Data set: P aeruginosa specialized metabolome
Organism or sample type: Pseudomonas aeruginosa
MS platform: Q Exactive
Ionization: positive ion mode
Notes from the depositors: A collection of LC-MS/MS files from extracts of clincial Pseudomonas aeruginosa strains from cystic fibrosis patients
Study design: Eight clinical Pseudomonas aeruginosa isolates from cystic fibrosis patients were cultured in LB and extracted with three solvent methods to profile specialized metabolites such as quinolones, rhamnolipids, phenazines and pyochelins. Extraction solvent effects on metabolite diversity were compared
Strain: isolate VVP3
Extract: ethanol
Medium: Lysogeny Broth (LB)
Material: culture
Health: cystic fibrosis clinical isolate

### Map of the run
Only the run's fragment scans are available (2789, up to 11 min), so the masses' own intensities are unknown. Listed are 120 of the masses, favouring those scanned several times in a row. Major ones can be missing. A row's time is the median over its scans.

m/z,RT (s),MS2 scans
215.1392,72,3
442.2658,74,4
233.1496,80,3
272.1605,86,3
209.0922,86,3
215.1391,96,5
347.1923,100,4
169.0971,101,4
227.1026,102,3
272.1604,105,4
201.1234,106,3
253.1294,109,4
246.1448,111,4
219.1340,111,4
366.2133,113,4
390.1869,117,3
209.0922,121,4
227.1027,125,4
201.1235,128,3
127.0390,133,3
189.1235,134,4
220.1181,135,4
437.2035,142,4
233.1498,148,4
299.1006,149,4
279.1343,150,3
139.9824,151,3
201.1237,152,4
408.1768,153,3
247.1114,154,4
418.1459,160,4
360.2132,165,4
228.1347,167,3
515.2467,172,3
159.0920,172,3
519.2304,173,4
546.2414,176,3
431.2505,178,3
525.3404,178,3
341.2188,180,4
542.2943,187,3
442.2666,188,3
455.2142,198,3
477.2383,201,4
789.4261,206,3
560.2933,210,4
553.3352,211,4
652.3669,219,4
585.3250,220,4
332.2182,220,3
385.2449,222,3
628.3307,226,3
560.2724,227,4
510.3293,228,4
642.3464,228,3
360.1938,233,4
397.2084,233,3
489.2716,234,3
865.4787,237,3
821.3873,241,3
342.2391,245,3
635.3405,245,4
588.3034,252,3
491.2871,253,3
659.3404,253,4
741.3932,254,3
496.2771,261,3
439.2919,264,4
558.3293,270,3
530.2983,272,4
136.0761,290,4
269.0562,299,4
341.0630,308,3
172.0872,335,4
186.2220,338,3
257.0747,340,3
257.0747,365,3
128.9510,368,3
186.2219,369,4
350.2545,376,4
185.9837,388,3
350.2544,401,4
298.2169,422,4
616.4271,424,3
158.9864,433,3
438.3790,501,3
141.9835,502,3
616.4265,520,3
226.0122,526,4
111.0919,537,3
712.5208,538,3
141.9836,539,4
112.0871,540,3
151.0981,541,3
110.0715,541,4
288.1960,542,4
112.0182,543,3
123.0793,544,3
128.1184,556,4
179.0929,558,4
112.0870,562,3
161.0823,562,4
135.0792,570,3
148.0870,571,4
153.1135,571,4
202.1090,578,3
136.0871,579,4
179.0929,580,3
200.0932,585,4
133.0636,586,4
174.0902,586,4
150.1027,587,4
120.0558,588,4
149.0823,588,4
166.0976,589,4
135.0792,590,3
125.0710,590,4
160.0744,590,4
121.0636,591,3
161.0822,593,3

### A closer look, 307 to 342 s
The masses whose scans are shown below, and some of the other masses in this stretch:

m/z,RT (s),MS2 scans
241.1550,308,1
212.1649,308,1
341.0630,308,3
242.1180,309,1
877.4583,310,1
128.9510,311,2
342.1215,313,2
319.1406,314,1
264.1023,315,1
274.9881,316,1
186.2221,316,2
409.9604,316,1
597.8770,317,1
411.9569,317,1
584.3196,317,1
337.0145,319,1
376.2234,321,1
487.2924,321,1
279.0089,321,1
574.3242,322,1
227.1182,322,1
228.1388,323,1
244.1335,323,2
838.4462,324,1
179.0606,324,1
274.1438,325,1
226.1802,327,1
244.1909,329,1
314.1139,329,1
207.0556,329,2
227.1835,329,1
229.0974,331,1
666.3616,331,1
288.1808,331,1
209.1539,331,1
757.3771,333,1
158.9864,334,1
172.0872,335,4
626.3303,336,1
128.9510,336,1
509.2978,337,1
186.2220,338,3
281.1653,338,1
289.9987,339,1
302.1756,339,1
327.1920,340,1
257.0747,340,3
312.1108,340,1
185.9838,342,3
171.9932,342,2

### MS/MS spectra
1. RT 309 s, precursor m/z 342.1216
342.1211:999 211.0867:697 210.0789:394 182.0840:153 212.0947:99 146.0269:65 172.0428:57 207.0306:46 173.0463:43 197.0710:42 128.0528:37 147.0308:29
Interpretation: Formula candidates: C12H24NO8S+, score 0.19. Precursor loses C5H8O4 to 210.0789.

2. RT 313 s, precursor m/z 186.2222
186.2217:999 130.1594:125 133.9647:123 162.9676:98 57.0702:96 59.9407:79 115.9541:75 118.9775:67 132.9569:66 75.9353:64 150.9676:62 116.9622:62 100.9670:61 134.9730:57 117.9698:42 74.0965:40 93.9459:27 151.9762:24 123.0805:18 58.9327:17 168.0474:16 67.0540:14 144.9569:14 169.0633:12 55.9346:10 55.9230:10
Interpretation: Ion formula C12H28N+; adduct and structure open.

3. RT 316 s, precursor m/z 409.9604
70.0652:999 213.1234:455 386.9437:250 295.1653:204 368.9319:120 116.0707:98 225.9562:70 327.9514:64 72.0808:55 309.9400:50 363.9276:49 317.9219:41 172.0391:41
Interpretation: Fragments with one fitting formula: 116.0707 C5H10NO2+, 72.0808 C4H10N+, 70.0652 C4H8N+.

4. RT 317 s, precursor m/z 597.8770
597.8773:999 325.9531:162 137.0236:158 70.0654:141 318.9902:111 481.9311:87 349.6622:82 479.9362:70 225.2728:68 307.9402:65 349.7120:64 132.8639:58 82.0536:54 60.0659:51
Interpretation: Likely inorganic or metal-containing ion. A better scan would help confirm this. Confidence 0.78.

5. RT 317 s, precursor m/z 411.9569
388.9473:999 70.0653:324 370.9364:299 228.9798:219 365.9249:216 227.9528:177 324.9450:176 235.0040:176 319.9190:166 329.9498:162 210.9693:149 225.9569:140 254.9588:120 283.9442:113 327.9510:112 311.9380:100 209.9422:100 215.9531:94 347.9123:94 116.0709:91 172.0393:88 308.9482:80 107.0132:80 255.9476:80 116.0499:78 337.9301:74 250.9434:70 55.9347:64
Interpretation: Likely inorganic or metal-containing ion. Confidence 0.80.

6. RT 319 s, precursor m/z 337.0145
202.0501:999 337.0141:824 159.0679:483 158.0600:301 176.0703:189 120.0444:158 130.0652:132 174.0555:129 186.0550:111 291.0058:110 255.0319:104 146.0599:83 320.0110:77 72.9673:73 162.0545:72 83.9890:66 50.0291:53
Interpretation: Formula candidates: C15H11Cl2N2O3+, score 0.79; C14H11ClN2O4P+, score 0.09. Assuming C15H11Cl2N2O3+: assigned ions: 255.0319 C14H8ClN2O+, 202.0501 C11H8NO3+, 186.0550 C11H8NO2+, 176.0703 C10H10NO2+, 174.0555 C10H8NO2+, 162.0545 C9H8NO2+, 158.0600 C10H8NO+, 146.0599 C9H8NO+, 130.0652 C9H8N+, 120.0444 C7H6NO+.

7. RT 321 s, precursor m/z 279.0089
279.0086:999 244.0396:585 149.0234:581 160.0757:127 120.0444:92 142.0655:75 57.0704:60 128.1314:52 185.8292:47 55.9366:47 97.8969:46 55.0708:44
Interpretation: Fragments with one fitting formula: 57.0704 C4H9+.

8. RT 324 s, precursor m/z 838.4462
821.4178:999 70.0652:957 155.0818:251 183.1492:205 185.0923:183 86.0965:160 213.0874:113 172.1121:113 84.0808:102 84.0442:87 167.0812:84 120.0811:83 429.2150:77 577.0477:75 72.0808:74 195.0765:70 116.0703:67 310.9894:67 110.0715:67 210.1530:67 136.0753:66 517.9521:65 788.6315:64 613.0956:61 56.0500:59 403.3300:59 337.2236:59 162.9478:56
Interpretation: C41H60N9O10+; most likely C41H56N8O10 as [M+NH4]+. No structure assigned. Confidence 0.96.
Peak assignments: m/z 56.0500 C3H6N+; m/z 70.0652 C4H8N+; m/z 72.0808 C4H10N+; m/z 84.0442 C4H6NO+; m/z 84.0808 C5H10N+; m/z 86.0965 C5H12N+; m/z 110.0715 C5H8N3+; m/z 116.0703 C5H10NO2+; m/z 120.0811 C8H10N+; m/z 136.0753 C8H10NO+; m/z 155.0818 C7H11N2O2+; m/z 167.0812 C8H11N2O2+; m/z 172.1121 C12H14N+; m/z 183.1492 C10H19N2O+; m/z 185.0923 C8H13N2O3+; m/z 195.0765 C9H11N2O3+; m/z 337.2236 C17H29N4O3+; m/z 403.3300 C21H39N8+; m/z 429.2150 C23H25N8O+; m/z 821.4178 C41H57N8O10+ (NH3 lost)

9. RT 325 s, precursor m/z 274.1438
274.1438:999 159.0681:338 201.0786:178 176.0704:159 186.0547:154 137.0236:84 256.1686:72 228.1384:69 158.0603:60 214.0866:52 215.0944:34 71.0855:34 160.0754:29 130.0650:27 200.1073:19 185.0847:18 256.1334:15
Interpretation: C16H20NO3+; most likely C16H19NO3 as [M+H]+. No structure assigned. Confidence 0.97.
Peak assignments: m/z 71.0855 C5H11+; m/z 130.0650 C9H8N+; m/z 137.0236 C7H5O3+; m/z 158.0603 C10H8NO+; m/z 159.0681 C10H9NO+•; m/z 160.0754 C10H10NO+; m/z 176.0704 C10H10NO2+ (C6H10O lost); m/z 186.0547 C11H8NO2+ (C5H12O lost); m/z 200.1073 C13H14NO+ (C3H6O2 lost); m/z 201.0786 C12H11NO2+•; m/z 214.0866 C13H12NO2+ (C3H8O lost); m/z 228.1384 C15H18NO+ (CH2O2 lost); m/z 256.1334 C16H18NO2+ (H2O lost); m/z 274.1438 C16H20NO3+ (precursor)
Ranked candidates for C16H19NO3 [M+H]+: 10% CCCCCC(=O)Cc1cc(=O)c2ccccc2n1O (in silico); 90% something else

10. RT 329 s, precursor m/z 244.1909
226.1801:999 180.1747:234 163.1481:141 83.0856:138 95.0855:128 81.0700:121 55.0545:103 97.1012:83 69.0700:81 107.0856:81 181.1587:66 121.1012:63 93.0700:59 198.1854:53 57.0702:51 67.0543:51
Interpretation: C13H26NO3+; most likely C13H25NO3 as [M+H]+. No structure assigned. Confidence 0.98. Class: Fatty Acyls.
Peak assignments: m/z 55.0545 C4H7+; m/z 57.0702 C4H9+; m/z 67.0543 C5H7+; m/z 69.0700 C5H9+; m/z 81.0700 C6H9+; m/z 83.0856 C6H11+; m/z 93.0700 C7H9+; m/z 95.0855 C7H11+; m/z 97.1012 C7H13+; m/z 107.0856 C8H11+; m/z 121.1012 C9H13+; m/z 163.1481 C12H19+; m/z 180.1747 C12H22N+ (CH2O2 + H2O lost); m/z 181.1587 C12H21O+ (CH5NO2 lost); m/z 198.1854 C12H24NO+ (CH2O2 lost); m/z 226.1801 C13H24NO2+ (H2O lost)
Ranked candidates for C13H25NO3 [M+H]+: 21% 13-amino-13-oxotridecanoic acid, NC(=O)CCCCCCCCCCCC(=O)O (in silico); 79% something else

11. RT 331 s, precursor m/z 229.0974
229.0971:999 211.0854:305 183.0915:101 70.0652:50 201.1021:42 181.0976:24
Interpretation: Ion formula C13H13N2O2+; adduct and structure open.

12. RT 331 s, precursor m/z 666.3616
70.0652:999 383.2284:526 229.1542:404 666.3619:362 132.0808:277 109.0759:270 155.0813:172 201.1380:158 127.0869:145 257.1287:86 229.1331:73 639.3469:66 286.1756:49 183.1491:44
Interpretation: C34H48N7O7+; most likely C34H47N7O7 as [M+H]+. No structure assigned. Confidence 0.75.
Peak assignments: m/z 70.0652 C4H8N+; m/z 109.0759 C6H9N2+; m/z 127.0869 C6H11N2O+; m/z 132.0808 C9H10N+; m/z 155.0813 C7H11N2O2+; m/z 183.1491 C10H19N2O+; m/z 201.1380 C13H17N2+; m/z 229.1331 C14H17N2O+; m/z 229.1542 C11H21N2O3+; m/z 257.1287 C15H17N2O2+; m/z 286.1756 C13H24N3O4+; m/z 383.2284 C18H31N4O5+; m/z 666.3619 C34H48N7O7+ (precursor)

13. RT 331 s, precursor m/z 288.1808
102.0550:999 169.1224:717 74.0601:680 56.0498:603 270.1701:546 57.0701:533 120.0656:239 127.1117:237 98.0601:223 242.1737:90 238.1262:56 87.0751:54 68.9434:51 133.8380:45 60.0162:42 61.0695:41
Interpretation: C14H26NO5+; most likely C14H25NO5 as [M+H]+. No structure assigned. Confidence 0.99. Class: Carboxylic acids and derivatives.
Peak assignments: m/z 56.0498 C3H6N+; m/z 57.0701 C4H9+; m/z 74.0601 C3H8NO+; m/z 98.0601 C5H8NO+; m/z 102.0550 C4H8NO2+; m/z 120.0656 C4H10NO3+; m/z 127.1117 C8H15O+; m/z 169.1224 C10H17O2+; m/z 270.1701 C14H24NO4+ (H2O lost)
Ranked candidates for C14H25NO5 [M+H]+: 10% 4-hydroxy-2-(3-oxodecanoylamino)butanoic acid, CCCCCCCC(=O)CC(=O)NC(CCO)C(=O)O (in silico); 90% something else

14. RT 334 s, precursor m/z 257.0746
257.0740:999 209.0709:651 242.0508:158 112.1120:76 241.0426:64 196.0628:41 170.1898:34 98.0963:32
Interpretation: C14H13N2OS+; most likely C14H12N2OS as [M+H]+. No structure assigned. Confidence 0.96.
Peak assignments: m/z 209.0709 C13H9N2O+ (CH4S lost); m/z 241.0426 C13H9N2OS+ (CH4 lost); m/z 242.0508 C13H10N2OS+•; m/z 257.0740 C14H13N2OS+ (precursor)

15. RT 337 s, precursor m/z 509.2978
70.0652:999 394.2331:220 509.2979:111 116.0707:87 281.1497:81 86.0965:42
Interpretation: C25H41N4O7+; most likely C25H40N4O7 as [M+H]+. No structure assigned. Confidence 0.93.
Peak assignments: m/z 70.0652 C4H8N+; m/z 86.0965 C5H12N+; m/z 116.0707 C5H10NO2+; m/z 281.1497 C14H21N2O4+; m/z 394.2331 C20H32N3O5+; m/z 509.2979 C25H41N4O7+ (precursor)

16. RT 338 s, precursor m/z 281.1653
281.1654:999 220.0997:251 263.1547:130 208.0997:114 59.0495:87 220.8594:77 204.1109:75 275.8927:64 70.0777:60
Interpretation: C18H21N2O+; most likely C18H20N2O as [M+H]+. No structure assigned. Confidence 0.89.
Peak assignments: m/z 59.0495 C3H7O+; m/z 208.0997 C14H12N2+•; m/z 220.0997 C15H12N2+•; m/z 263.1547 C18H19N2+ (H2O lost); m/z 281.1654 C18H21N2O+ (precursor)

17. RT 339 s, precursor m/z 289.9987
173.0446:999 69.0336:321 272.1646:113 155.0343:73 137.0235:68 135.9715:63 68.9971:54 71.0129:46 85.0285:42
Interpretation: Fragments with one fitting formula: 155.0343 C7H7O4+, 69.0336 C4H5O+.

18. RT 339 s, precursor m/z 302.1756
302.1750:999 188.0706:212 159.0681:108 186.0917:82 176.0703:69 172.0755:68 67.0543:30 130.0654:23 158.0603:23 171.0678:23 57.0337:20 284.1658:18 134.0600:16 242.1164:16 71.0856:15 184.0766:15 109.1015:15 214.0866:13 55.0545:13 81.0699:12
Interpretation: C18H24NO3+; most likely C18H23NO3 as [M+H]+. No structure assigned. Confidence 0.97.
Peak assignments: m/z 55.0545 C4H7+; m/z 57.0337 C3H5O+; m/z 67.0543 C5H7+; m/z 71.0856 C5H11+; m/z 81.0699 C6H9+; m/z 109.1015 C8H13+; m/z 130.0654 C9H8N+; m/z 134.0600 C8H8NO+; m/z 158.0603 C10H8NO+; m/z 159.0681 C10H9NO+•; m/z 171.0678 C11H9NO+•; m/z 172.0755 C11H10NO+; m/z 176.0703 C10H10NO2+; m/z 184.0766 C12H10NO+; m/z 186.0917 C12H12NO+; m/z 188.0706 C11H10NO2+; m/z 214.0866 C13H12NO2+ (C5H12O lost); m/z 302.1750 C18H24NO3+ (precursor)
Ranked candidates for C18H23NO3 [M+H]+: 10% CCCCCC(=O)CCCc1cc(=O)c2ccccc2n1O (in silico); 90% something else

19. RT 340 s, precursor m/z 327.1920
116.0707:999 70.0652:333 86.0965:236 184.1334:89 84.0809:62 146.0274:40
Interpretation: C16H27N2O5+; most likely C16H26N2O5 as [M+H]+. No structure assigned. Confidence 0.99.
Peak assignments: m/z 70.0652 C4H8N+; m/z 84.0809 C5H10N+; m/z 86.0965 C5H12N+; m/z 116.0707 C5H10NO2+; m/z 184.1334 C10H18NO2+

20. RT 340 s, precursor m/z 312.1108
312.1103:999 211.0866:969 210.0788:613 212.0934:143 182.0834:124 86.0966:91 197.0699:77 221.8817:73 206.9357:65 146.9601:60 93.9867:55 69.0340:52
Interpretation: Formula candidates: C14H19ClN3O3+, score 0.20. Fragments with one fitting formula: 86.0966 C5H12N+, 69.0340 C4H5O+.

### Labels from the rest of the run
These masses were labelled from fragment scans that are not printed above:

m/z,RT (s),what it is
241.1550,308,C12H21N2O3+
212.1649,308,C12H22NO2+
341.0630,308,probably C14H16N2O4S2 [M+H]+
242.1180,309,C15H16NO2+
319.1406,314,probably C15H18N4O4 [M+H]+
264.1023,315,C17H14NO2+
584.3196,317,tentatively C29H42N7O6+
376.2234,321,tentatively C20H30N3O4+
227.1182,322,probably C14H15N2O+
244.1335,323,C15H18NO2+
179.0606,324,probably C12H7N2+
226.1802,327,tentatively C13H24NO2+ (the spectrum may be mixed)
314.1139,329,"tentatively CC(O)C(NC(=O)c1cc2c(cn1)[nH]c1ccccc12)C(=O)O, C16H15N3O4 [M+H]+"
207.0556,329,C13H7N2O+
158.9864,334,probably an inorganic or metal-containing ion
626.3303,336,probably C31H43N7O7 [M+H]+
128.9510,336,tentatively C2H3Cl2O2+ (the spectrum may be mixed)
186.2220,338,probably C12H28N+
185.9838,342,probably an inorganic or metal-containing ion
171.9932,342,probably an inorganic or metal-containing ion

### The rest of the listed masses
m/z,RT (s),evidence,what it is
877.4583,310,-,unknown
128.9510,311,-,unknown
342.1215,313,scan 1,unknown
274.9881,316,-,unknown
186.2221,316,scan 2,probably C12H28N+
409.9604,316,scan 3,unknown
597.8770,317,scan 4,probably an inorganic or metal-containing ion
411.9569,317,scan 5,probably an inorganic or metal-containing ion
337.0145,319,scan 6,unknown
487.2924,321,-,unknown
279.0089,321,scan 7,unknown
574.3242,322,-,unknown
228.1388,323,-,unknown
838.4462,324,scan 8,probably C41H56N8O10 [M+NH4]+
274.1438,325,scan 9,probably C16H19NO3 [M+H]+
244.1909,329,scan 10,probably C13H25NO3 [M+H]+
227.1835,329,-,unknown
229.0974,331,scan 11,probably C13H13N2O2+
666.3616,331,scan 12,probably C34H47N7O7 [M+H]+
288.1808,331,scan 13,probably C14H25NO5 [M+H]+
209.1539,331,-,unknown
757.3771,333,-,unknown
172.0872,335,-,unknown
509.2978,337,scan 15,probably C25H40N4O7 [M+H]+
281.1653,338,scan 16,probably C18H20N2O [M+H]+
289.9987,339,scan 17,unknown
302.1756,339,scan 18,probably C18H23NO3 [M+H]+
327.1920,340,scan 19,probably C16H26N2O5 [M+H]+
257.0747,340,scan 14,probably C14H12N2OS [M+H]+
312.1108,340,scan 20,unknown